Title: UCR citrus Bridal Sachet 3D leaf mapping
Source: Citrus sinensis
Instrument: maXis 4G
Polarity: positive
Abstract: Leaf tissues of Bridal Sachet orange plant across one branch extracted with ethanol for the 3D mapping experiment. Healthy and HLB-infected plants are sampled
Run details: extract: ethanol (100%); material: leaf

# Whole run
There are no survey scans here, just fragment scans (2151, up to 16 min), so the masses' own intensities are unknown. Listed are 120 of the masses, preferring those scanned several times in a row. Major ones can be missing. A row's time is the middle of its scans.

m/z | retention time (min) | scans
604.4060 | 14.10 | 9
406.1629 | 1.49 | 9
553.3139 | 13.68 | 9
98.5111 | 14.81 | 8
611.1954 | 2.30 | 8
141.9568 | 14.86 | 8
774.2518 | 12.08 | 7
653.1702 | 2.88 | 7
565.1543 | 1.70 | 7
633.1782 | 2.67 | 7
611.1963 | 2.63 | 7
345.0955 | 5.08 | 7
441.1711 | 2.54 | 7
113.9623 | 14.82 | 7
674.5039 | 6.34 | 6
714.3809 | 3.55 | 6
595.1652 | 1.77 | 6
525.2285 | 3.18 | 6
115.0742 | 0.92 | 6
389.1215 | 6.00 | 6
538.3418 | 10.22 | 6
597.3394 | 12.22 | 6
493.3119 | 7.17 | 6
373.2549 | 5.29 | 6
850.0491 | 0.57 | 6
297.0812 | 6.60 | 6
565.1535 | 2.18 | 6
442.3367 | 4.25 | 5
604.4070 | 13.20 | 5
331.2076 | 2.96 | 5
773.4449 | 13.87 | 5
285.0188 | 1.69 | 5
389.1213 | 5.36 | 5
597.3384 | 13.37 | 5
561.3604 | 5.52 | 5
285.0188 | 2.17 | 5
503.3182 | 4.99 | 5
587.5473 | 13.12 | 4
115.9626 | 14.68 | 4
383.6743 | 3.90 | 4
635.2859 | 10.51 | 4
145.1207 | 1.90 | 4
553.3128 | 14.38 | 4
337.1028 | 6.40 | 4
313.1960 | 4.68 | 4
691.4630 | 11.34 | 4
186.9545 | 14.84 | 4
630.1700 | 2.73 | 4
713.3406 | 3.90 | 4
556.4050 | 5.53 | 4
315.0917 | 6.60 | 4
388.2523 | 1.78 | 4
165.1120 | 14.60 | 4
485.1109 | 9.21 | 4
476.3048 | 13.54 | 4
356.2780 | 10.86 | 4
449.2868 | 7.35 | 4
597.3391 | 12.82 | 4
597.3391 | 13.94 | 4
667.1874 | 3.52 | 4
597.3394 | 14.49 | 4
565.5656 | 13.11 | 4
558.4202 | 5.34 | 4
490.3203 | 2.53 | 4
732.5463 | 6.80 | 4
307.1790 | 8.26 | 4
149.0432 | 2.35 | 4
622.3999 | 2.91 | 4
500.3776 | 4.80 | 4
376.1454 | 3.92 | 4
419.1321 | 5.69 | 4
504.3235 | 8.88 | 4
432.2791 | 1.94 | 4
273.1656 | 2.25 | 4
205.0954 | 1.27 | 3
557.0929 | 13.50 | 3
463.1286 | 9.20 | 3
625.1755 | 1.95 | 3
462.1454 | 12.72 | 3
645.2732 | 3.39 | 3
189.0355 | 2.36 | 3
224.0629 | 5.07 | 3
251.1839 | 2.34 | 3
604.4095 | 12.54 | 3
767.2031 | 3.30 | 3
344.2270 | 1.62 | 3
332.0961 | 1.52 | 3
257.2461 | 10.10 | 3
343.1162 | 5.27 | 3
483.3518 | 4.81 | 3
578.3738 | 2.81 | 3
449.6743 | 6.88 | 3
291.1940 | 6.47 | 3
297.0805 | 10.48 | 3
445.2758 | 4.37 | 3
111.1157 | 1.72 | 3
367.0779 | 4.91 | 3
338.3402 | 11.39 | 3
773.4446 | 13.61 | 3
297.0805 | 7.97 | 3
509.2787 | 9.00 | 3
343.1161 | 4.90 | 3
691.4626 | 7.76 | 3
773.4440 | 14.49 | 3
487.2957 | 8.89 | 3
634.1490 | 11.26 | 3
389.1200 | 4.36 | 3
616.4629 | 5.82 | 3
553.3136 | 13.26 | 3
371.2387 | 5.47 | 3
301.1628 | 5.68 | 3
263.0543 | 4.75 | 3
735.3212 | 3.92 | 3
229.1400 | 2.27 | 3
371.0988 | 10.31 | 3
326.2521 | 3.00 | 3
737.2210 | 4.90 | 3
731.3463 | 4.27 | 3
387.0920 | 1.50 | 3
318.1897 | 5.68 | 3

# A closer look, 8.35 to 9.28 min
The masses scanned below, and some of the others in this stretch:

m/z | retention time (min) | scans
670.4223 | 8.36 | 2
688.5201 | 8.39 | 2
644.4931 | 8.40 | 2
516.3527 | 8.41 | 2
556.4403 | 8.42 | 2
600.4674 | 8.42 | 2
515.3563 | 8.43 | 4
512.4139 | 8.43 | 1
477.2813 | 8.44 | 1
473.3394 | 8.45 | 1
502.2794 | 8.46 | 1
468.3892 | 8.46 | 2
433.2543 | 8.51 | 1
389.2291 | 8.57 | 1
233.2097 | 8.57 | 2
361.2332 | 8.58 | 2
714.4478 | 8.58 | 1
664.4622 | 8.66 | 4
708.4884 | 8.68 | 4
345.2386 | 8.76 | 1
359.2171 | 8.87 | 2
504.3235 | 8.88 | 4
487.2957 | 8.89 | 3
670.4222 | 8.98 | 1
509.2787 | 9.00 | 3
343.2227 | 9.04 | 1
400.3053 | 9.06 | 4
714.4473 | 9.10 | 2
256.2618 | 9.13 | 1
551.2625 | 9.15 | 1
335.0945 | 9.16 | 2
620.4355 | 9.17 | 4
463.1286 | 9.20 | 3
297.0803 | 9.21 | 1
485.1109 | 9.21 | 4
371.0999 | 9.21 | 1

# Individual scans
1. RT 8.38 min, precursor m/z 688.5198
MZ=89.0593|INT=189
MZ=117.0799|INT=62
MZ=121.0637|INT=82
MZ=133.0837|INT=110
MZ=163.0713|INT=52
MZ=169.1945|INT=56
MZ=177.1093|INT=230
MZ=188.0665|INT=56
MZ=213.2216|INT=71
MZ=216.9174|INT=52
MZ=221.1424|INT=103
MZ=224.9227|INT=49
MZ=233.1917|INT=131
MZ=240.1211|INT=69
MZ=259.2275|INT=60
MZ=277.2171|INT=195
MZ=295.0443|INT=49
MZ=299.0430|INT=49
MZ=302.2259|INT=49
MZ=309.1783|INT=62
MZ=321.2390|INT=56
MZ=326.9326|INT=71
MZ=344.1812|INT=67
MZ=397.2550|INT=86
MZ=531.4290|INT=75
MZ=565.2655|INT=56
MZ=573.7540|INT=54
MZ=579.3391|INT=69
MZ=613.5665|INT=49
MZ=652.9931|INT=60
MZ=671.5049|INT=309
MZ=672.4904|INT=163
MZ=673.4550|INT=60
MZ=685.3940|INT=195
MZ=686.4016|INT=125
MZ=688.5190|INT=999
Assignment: Ion formula C34H74NO12+; adduct and structure open. This scan alone may not settle the call.

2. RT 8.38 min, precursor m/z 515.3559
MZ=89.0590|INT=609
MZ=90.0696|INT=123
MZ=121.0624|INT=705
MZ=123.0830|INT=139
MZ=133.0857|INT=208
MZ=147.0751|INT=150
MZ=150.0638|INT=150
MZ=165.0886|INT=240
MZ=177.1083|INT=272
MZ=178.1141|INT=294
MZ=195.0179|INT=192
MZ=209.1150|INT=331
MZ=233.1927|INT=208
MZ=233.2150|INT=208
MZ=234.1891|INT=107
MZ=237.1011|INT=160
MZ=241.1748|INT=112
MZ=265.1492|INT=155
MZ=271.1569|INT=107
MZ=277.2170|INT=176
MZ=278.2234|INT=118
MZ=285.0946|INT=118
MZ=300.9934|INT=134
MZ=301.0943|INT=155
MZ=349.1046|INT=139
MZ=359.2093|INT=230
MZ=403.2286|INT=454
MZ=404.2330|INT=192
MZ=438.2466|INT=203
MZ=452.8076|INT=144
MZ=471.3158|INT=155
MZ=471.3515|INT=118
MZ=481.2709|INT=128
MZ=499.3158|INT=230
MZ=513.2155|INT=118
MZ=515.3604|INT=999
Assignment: Tentative composition C28H51O8+. This scan alone may not settle the call. Much of the strong signal is not assigned to this ion.

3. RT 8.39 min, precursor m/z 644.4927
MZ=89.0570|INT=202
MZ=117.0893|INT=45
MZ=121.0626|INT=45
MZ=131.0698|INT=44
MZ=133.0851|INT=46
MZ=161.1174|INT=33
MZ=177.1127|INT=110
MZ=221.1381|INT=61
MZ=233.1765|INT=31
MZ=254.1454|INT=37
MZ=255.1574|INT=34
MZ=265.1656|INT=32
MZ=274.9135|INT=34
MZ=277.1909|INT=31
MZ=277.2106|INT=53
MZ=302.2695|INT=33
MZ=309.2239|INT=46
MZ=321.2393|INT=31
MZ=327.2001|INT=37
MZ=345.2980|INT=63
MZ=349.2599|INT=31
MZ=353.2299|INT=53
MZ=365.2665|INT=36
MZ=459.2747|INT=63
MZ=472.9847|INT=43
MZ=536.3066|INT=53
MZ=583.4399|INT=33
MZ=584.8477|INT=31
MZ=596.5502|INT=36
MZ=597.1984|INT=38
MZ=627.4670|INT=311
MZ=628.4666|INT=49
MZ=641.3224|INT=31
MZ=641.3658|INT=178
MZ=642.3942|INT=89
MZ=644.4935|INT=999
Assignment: Likely CCCCCCCCCCCCOCCOCCOCCOCCOCCOCCOCCOCCOCCOCCO or a close isomer (C32H66O11, [M+NH4]+). (p = 0.71).
Peaks:
  117.0893: C6H13O2+
  131.0698: C6H11O3+
  133.0851: C6H13O3+
  161.1174: C8H17O3+
  177.1127: C8H17O4+
  221.1381: C10H21O5+
  255.1574: C14H23O4+
  302.2695: C17H36NO3+
  309.2239: C15H33O6+
  321.2393: C20H33O3+
  327.2001: C14H31O8+
  345.2980: C20H41O4+
  353.2299: C20H33O5+
  459.2747: C20H43O11+
  583.4399: C30H63O10+ loss of C2H7NO
  627.4670: C32H67O11+ loss of NH3
  628.4666: C31H66NO11+ loss of CH4
  644.4935: C32H70NO11+ (precursor)

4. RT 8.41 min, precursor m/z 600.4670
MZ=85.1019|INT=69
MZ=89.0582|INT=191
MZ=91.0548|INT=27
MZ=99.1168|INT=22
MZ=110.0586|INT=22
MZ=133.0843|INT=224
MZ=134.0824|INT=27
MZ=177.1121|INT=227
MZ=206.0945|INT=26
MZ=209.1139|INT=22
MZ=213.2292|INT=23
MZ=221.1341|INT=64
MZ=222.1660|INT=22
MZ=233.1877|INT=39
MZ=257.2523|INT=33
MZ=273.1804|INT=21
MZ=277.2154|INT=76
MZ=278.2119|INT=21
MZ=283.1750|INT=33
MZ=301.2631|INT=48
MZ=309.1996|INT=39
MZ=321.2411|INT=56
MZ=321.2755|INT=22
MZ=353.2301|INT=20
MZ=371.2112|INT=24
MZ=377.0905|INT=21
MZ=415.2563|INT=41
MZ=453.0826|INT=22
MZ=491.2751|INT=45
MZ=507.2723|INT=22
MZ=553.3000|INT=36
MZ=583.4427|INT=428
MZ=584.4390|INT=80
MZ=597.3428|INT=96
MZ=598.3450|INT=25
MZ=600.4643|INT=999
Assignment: Likely Polidocanol, CCCCCCCCCCCCOCCOCCOCCOCCOCCOCCOCCOCCOCCO or a close isomer (C30H62O10, [M+NH4]+). (p = 0.78).
Peaks:
  85.1019: C6H13+
  89.0582: C4H9O2+
  91.0548: C7H7+
  99.1168: C7H15+
  133.0843: C6H13O3+
  177.1121: C8H17O4+
  233.1877: C16H25O+
  277.2154: C18H29O2+
  278.2119: C17H28NO2+
  283.1750: C12H27O7+
  321.2411: C20H33O3+
  321.2755: C21H37O2+
  415.2563: C18H39O10+
  583.4427: C30H63O10+ loss of NH3
  584.4390: C29H62NO10+ loss of CH4
  600.4643: C30H66NO10+ (precursor)

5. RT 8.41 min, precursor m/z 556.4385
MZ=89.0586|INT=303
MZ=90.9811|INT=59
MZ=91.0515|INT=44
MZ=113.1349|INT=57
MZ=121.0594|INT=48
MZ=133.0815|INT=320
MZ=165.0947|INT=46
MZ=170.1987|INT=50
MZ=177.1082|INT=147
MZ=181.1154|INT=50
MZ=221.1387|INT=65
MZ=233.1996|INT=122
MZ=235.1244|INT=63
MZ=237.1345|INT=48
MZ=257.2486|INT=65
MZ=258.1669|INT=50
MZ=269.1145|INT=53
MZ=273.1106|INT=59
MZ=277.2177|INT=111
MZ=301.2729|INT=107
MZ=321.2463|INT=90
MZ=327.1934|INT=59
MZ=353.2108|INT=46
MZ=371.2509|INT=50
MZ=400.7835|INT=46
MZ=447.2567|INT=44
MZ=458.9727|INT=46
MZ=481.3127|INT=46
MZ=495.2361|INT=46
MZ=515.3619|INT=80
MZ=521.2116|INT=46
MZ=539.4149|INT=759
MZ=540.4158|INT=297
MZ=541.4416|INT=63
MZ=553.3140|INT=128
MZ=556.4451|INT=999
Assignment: Tentative composition C28H62NO9+. (p = 0.69).
Candidates for C28H58O9 [M+NH4]+, with the chance of each:
  0.47 Octaethylene glycol monododecyl ether, CCCCCCCCCCCCOCCOCCOCCOCCOCCOCCOCCOCCO
  0.53 not listed
Peaks:
  89.0586: C4H9O2+
  221.1387: C10H21O5+
  257.2486: C16H33O2+
  258.1669: C13H24NO4+
  277.2177: C18H29O2+
  301.2729: C18H37O3+
  539.4149: C28H59O9+ loss of NH3
  556.4451: C28H62NO9+ (precursor)

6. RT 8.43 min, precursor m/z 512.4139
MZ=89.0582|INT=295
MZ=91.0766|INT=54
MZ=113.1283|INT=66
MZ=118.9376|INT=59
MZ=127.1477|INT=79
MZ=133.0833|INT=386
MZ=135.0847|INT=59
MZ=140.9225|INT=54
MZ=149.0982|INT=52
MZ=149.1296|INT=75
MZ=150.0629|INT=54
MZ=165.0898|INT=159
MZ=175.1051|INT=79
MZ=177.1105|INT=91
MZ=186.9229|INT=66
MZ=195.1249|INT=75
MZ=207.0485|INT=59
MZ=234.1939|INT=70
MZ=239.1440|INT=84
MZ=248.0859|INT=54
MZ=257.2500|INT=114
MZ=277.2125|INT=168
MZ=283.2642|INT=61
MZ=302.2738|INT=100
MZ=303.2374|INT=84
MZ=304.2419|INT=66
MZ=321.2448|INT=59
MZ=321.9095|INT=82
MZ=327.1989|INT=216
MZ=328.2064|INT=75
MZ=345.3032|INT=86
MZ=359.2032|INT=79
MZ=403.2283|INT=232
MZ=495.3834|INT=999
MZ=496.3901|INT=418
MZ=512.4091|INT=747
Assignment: Tentative composition C26H58NO8+. This scan alone may not settle the call. (p = 0.73).
Candidates for C26H54O8 [M+NH4]+, with the chance of each:
  0.24 Dodecylheptaglycol, CCCCCCCCCCCCOCCOCCOCCOCCOCCOCCOCCO
  0.76 not listed
Peaks:
  89.0582: C4H9O2+
  127.1477: C9H19+
  165.0898: C10H13O2+
  177.1105: C8H17O4+
  277.2125: C18H29O2+
  327.1989: C14H31O8+
  495.3834: C26H55O8+ loss of NH3
  512.4091: C26H58NO8+ (precursor)

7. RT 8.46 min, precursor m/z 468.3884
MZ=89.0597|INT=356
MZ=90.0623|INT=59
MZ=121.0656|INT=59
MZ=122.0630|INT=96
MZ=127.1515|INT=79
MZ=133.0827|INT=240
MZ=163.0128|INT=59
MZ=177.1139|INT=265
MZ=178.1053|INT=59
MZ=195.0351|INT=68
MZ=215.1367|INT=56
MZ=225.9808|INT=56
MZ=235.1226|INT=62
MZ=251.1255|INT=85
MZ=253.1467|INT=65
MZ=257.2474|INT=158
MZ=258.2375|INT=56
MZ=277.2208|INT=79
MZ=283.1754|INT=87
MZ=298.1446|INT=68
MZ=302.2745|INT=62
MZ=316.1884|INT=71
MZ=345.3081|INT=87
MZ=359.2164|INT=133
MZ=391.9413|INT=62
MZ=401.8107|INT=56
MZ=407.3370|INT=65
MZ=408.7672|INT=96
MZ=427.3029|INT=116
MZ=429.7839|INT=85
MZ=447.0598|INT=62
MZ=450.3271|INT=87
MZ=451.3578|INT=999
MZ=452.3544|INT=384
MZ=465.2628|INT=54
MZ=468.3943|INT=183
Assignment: Tentative composition C24H54NO7+. This scan alone may not settle the call. (p = 0.74).
Peaks:
  121.0656: C8H9O+
  178.1053: C7H16NO4+
  257.2474: C16H33O2+
  283.1754: C12H27O7+
  407.3370: C22H47O6+ loss of C2H7NO
  451.3578: C24H51O7+ loss of NH3
  452.3544: C23H50NO7+ loss of CH4

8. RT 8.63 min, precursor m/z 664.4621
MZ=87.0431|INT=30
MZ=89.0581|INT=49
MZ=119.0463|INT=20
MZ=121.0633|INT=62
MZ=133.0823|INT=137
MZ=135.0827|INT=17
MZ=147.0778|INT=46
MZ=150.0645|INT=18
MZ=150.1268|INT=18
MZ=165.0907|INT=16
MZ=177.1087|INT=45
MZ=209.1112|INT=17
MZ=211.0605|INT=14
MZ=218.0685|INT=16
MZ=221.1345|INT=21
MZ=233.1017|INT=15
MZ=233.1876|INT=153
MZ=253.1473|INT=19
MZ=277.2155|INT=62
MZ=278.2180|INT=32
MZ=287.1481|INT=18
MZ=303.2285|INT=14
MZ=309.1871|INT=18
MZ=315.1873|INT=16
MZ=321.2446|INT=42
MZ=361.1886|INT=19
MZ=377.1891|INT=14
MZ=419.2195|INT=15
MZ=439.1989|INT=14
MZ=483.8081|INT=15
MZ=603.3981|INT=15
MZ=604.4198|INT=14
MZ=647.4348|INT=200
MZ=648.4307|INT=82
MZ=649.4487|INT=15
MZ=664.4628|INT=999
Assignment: Ion formula C34H66NO11+; adduct and structure open. (p = 0.99). Likely class: Benzene and substituted derivatives.
Peaks:
  87.0431: C4H7O2+
  89.0581: C4H9O2+
  121.0633: C8H9O+
  150.1268: C10H16N+
  165.0907: C10H13O2+
  211.0605: C10H11O5+
  233.1017: C10H17O6+
  233.1876: C16H25O+
  277.2155: C18H29O2+
  287.1481: C14H23O6+
  303.2285: C20H31O2+
  309.1871: C14H29O7+
  647.4348: C34H63O11+ loss of NH3
  648.4307: C33H62NO11+ loss of CH4
  664.4628: C34H66NO11+ (precursor)

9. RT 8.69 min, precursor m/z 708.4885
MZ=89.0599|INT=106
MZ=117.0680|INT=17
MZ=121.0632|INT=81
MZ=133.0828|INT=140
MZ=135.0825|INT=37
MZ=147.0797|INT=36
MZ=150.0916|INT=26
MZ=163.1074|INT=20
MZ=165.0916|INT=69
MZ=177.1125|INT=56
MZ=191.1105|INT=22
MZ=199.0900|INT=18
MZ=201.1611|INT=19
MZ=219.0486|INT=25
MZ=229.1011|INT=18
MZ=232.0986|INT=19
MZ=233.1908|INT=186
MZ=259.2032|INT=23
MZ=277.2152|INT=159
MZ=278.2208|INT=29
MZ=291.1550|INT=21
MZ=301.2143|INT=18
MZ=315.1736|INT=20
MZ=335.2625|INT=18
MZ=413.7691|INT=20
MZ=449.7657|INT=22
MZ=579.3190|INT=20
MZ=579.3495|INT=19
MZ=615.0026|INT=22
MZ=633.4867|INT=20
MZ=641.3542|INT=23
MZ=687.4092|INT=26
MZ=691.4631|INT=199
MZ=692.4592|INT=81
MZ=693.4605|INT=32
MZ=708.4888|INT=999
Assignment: Ion formula C36H70NO12+; adduct and structure open. (p = 0.98).
Peaks:
  89.0599: C4H9O2+
  117.0680: C9H9+
  121.0632: C8H9O+
  147.0797: C10H11O+
  150.0916: C9H12NO+
  165.0916: C10H13O2+
  177.1125: C8H17O4+
  201.1611: C15H21+
  219.0486: C8H11O7+
  229.1011: C18H13+
  233.1908: C16H25O+
  259.2032: C18H27O+
  277.2152: C18H29O2+
  301.2143: C20H29O2+
  315.1736: C23H23O+
  633.4867: C35H69O9+ loss of CHNO3
  691.4631: C36H67O12+ loss of NH3
  692.4592: C35H66NO12+ loss of CH4
  708.4888: C36H70NO12+ (precursor)

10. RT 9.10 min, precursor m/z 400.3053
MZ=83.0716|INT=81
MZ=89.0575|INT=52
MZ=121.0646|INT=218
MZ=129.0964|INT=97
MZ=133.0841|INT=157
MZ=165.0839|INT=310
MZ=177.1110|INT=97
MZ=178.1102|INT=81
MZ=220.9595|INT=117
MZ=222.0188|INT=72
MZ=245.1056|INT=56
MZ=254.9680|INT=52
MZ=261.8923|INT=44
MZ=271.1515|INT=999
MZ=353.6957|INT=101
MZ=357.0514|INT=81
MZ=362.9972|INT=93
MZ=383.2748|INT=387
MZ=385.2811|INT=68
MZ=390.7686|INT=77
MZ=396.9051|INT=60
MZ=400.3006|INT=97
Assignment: Ion formula C22H42NO5+; adduct and structure open. (p = 0.92).
Peaks:
  121.0646: C8H9O+
  271.1515: C14H23O5+
  383.2748: C22H39O5+ loss of NH3
  400.3006: C22H42NO5+ (precursor)

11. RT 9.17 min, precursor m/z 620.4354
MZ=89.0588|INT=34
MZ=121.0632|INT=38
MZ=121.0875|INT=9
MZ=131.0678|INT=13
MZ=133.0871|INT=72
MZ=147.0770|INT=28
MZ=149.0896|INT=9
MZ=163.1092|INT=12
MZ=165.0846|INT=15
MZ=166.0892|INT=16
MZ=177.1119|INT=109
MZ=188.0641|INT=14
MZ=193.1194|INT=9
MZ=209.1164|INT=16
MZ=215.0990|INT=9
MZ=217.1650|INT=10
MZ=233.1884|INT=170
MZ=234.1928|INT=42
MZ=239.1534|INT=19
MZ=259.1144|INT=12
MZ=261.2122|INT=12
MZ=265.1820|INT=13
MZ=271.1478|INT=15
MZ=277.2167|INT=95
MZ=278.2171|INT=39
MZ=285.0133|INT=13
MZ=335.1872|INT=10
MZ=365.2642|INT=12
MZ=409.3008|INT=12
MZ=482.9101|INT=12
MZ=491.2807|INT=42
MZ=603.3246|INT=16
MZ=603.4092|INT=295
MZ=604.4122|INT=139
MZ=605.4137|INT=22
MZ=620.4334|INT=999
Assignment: Ion formula C32H62NO10+; adduct and structure open. (p = 0.99). Likely class: Benzene and substituted derivatives.
Peaks:
  89.0588: C4H9O2+
  121.0632: C8H9O+
  177.1119: C8H17O4+
  209.1164: C12H17O3+
  233.1884: C16H25O+
  271.1478: C21H19+
  277.2167: C18H29O2+
  491.2807: C24H43O10+
  603.4092: C32H59O10+ loss of NH3
  620.4334: C32H62NO10+ (precursor)

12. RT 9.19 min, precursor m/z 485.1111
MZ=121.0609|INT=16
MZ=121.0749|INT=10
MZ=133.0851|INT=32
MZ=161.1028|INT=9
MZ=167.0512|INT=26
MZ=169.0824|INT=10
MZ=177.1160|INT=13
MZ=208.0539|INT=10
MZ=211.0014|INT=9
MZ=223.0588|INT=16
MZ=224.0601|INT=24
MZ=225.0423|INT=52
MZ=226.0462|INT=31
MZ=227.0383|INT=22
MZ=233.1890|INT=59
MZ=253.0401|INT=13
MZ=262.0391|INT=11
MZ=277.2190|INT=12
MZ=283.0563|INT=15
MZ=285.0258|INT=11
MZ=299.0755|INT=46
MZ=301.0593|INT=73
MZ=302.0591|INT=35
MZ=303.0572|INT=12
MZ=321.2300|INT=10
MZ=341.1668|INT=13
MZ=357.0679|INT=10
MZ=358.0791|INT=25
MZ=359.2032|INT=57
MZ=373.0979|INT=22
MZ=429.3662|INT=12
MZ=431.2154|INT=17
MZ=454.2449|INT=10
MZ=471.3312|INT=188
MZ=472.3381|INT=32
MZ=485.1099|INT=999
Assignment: Tentative composition C23H21F3N2NaO3S+. Another ion of the same compound would help confirm this. (p = 0.76).
Peaks:
  121.0749: C7H9N2+
  161.1028: C8H14N2Na+
  485.1099: C23H21F3N2NaO3S+ (precursor)

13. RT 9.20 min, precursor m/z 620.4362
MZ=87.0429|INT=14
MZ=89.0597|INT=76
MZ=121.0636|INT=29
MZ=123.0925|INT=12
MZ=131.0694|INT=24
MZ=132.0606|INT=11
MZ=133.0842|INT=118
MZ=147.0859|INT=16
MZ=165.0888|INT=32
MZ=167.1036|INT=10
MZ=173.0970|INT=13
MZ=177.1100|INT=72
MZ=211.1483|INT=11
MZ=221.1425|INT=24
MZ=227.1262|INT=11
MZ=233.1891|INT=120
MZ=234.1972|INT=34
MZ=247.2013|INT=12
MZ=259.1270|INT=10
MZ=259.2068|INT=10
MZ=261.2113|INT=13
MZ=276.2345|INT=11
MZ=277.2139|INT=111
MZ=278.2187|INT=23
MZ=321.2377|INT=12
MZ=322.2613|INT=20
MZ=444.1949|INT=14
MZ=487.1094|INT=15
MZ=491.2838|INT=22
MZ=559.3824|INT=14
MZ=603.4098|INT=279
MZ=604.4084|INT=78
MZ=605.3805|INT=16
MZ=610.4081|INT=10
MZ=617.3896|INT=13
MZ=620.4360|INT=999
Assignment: Ion formula C32H62NO10+; adduct and structure open. (p = 0.99).
Peaks:
  87.0429: C4H7O2+
  89.0597: C4H9O2+
  121.0636: C8H9O+
  131.0694: C6H11O3+
  133.0842: C6H13O3+
  165.0888: C10H13O2+
  173.0970: C12H13O+
  177.1100: C8H17O4+
  233.1891: C16H25O+
  277.2139: C18H29O2+
  491.2838: C24H43O10+
  559.3824: C30H55O9+ loss of C2H7NO
  603.4098: C32H59O10+ loss of NH3
  604.4084: C31H58NO10+ loss of CH4
  620.4360: C32H62NO10+ (precursor)

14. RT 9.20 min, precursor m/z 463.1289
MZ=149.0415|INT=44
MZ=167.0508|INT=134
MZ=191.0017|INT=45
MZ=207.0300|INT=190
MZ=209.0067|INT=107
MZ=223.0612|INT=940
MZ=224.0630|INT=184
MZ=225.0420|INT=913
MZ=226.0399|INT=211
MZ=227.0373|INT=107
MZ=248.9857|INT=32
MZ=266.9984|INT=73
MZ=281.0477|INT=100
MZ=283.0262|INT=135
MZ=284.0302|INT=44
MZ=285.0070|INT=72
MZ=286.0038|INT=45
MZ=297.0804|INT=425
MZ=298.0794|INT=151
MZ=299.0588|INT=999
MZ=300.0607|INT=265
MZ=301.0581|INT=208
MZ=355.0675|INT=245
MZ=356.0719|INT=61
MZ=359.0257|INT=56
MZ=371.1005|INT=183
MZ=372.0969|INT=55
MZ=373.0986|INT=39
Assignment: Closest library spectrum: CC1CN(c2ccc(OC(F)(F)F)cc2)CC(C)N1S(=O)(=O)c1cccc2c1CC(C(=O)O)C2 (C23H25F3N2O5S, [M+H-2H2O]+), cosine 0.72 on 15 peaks; too weak to name it.

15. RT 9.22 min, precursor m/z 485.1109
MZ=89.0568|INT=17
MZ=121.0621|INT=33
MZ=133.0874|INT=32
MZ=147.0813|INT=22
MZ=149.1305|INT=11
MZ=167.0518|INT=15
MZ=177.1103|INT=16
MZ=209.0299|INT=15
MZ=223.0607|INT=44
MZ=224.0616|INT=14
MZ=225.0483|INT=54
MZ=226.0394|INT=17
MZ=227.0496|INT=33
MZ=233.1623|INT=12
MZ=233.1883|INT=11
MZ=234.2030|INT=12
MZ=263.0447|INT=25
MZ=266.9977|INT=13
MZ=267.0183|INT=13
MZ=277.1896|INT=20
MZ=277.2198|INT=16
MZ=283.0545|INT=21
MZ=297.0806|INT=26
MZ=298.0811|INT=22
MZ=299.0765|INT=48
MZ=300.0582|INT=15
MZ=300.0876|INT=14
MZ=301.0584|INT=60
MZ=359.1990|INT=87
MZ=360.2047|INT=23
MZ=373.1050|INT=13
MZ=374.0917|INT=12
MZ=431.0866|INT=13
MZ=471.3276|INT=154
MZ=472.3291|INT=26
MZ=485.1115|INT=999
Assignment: Likely siloxane background ion. (p = 0.75)

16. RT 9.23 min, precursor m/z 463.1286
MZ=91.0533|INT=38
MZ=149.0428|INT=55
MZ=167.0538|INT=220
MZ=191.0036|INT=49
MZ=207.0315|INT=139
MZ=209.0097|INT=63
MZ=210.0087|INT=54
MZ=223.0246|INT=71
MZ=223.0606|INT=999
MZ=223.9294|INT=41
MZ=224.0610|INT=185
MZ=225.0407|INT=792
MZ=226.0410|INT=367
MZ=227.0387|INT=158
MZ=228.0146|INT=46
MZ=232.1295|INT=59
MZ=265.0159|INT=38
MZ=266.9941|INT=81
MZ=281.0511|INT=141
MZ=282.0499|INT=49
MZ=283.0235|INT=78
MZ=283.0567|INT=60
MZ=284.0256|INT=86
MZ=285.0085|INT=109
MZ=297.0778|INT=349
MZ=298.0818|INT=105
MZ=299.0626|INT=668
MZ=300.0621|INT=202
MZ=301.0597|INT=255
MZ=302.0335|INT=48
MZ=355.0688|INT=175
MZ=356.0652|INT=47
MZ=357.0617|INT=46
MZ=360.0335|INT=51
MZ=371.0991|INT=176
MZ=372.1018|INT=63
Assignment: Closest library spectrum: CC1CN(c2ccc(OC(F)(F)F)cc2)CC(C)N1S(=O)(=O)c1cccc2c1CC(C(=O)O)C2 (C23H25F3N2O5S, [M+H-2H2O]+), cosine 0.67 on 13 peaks; too weak to name it.

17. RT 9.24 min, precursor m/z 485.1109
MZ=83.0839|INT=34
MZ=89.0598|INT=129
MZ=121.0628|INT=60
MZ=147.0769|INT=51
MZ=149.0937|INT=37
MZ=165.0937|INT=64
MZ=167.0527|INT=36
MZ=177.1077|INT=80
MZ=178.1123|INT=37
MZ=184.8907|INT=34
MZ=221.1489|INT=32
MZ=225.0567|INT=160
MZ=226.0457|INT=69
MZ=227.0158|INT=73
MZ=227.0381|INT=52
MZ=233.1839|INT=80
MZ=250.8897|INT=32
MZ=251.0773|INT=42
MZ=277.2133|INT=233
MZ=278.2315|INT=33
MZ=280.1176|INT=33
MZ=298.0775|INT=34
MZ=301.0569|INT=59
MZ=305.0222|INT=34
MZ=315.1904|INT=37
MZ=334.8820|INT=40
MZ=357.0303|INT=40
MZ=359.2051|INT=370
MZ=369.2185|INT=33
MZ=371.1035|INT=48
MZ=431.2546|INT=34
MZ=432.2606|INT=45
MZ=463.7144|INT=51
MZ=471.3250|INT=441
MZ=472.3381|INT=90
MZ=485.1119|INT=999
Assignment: Ion formula C23H21F3N2NaO3S+; adduct and structure open. Another ion of the same compound would help confirm this.

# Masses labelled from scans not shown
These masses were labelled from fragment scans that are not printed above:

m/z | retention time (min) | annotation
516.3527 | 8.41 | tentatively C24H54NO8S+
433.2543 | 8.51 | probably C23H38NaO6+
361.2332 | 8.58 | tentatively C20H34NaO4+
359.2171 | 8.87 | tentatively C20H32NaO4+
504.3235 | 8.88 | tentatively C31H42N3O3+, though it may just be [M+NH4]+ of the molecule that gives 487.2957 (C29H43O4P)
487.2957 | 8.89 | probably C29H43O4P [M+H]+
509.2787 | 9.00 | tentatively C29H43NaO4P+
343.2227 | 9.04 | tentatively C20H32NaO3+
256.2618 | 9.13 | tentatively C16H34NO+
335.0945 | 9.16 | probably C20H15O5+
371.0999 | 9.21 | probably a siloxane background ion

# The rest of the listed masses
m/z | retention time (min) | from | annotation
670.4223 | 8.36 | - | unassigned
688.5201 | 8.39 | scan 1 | probably C34H74NO12+, in a PEG-type series, so probably a contaminant
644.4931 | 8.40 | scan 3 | likely CCCCCCCCCCCCOCCOCCOCCOCCOCCOCCOCCOCCOCCOCCO or an isomer, C32H66O11 [M+NH4]+, usually a lab contaminant
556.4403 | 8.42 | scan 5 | tentatively C28H62NO9+, in a PEG-type series, so probably a contaminant
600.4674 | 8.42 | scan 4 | likely Polidocanol or an isomer, C30H62O10 [M+NH4]+, usually a lab contaminant
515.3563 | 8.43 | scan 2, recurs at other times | tentatively C28H51O8+ (the spectrum may be mixed) (perhaps background, or a peak's tail)
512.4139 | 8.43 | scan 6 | tentatively C26H58NO8+, in a PEG-type series, so probably a contaminant
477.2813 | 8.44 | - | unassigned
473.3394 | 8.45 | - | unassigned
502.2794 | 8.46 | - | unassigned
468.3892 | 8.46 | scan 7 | tentatively C24H54NO7+, in a PEG-type series, so probably a contaminant
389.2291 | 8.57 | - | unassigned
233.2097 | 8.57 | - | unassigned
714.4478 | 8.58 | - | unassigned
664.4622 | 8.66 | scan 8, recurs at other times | C34H66NO11+ (perhaps background, or a peak's tail)
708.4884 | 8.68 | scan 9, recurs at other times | C36H70NO12+ (perhaps background, or a peak's tail)
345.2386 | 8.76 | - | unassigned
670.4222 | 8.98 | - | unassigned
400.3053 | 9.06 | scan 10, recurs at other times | C22H42NO5+ (perhaps background, or a peak's tail)
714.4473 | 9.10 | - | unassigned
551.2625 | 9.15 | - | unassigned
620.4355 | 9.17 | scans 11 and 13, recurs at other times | C32H62NO10+ (perhaps background, or a peak's tail)
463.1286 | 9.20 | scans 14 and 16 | unassigned
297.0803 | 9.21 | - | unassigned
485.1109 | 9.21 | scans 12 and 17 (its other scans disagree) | tentatively C23H21F3N2NaO3S+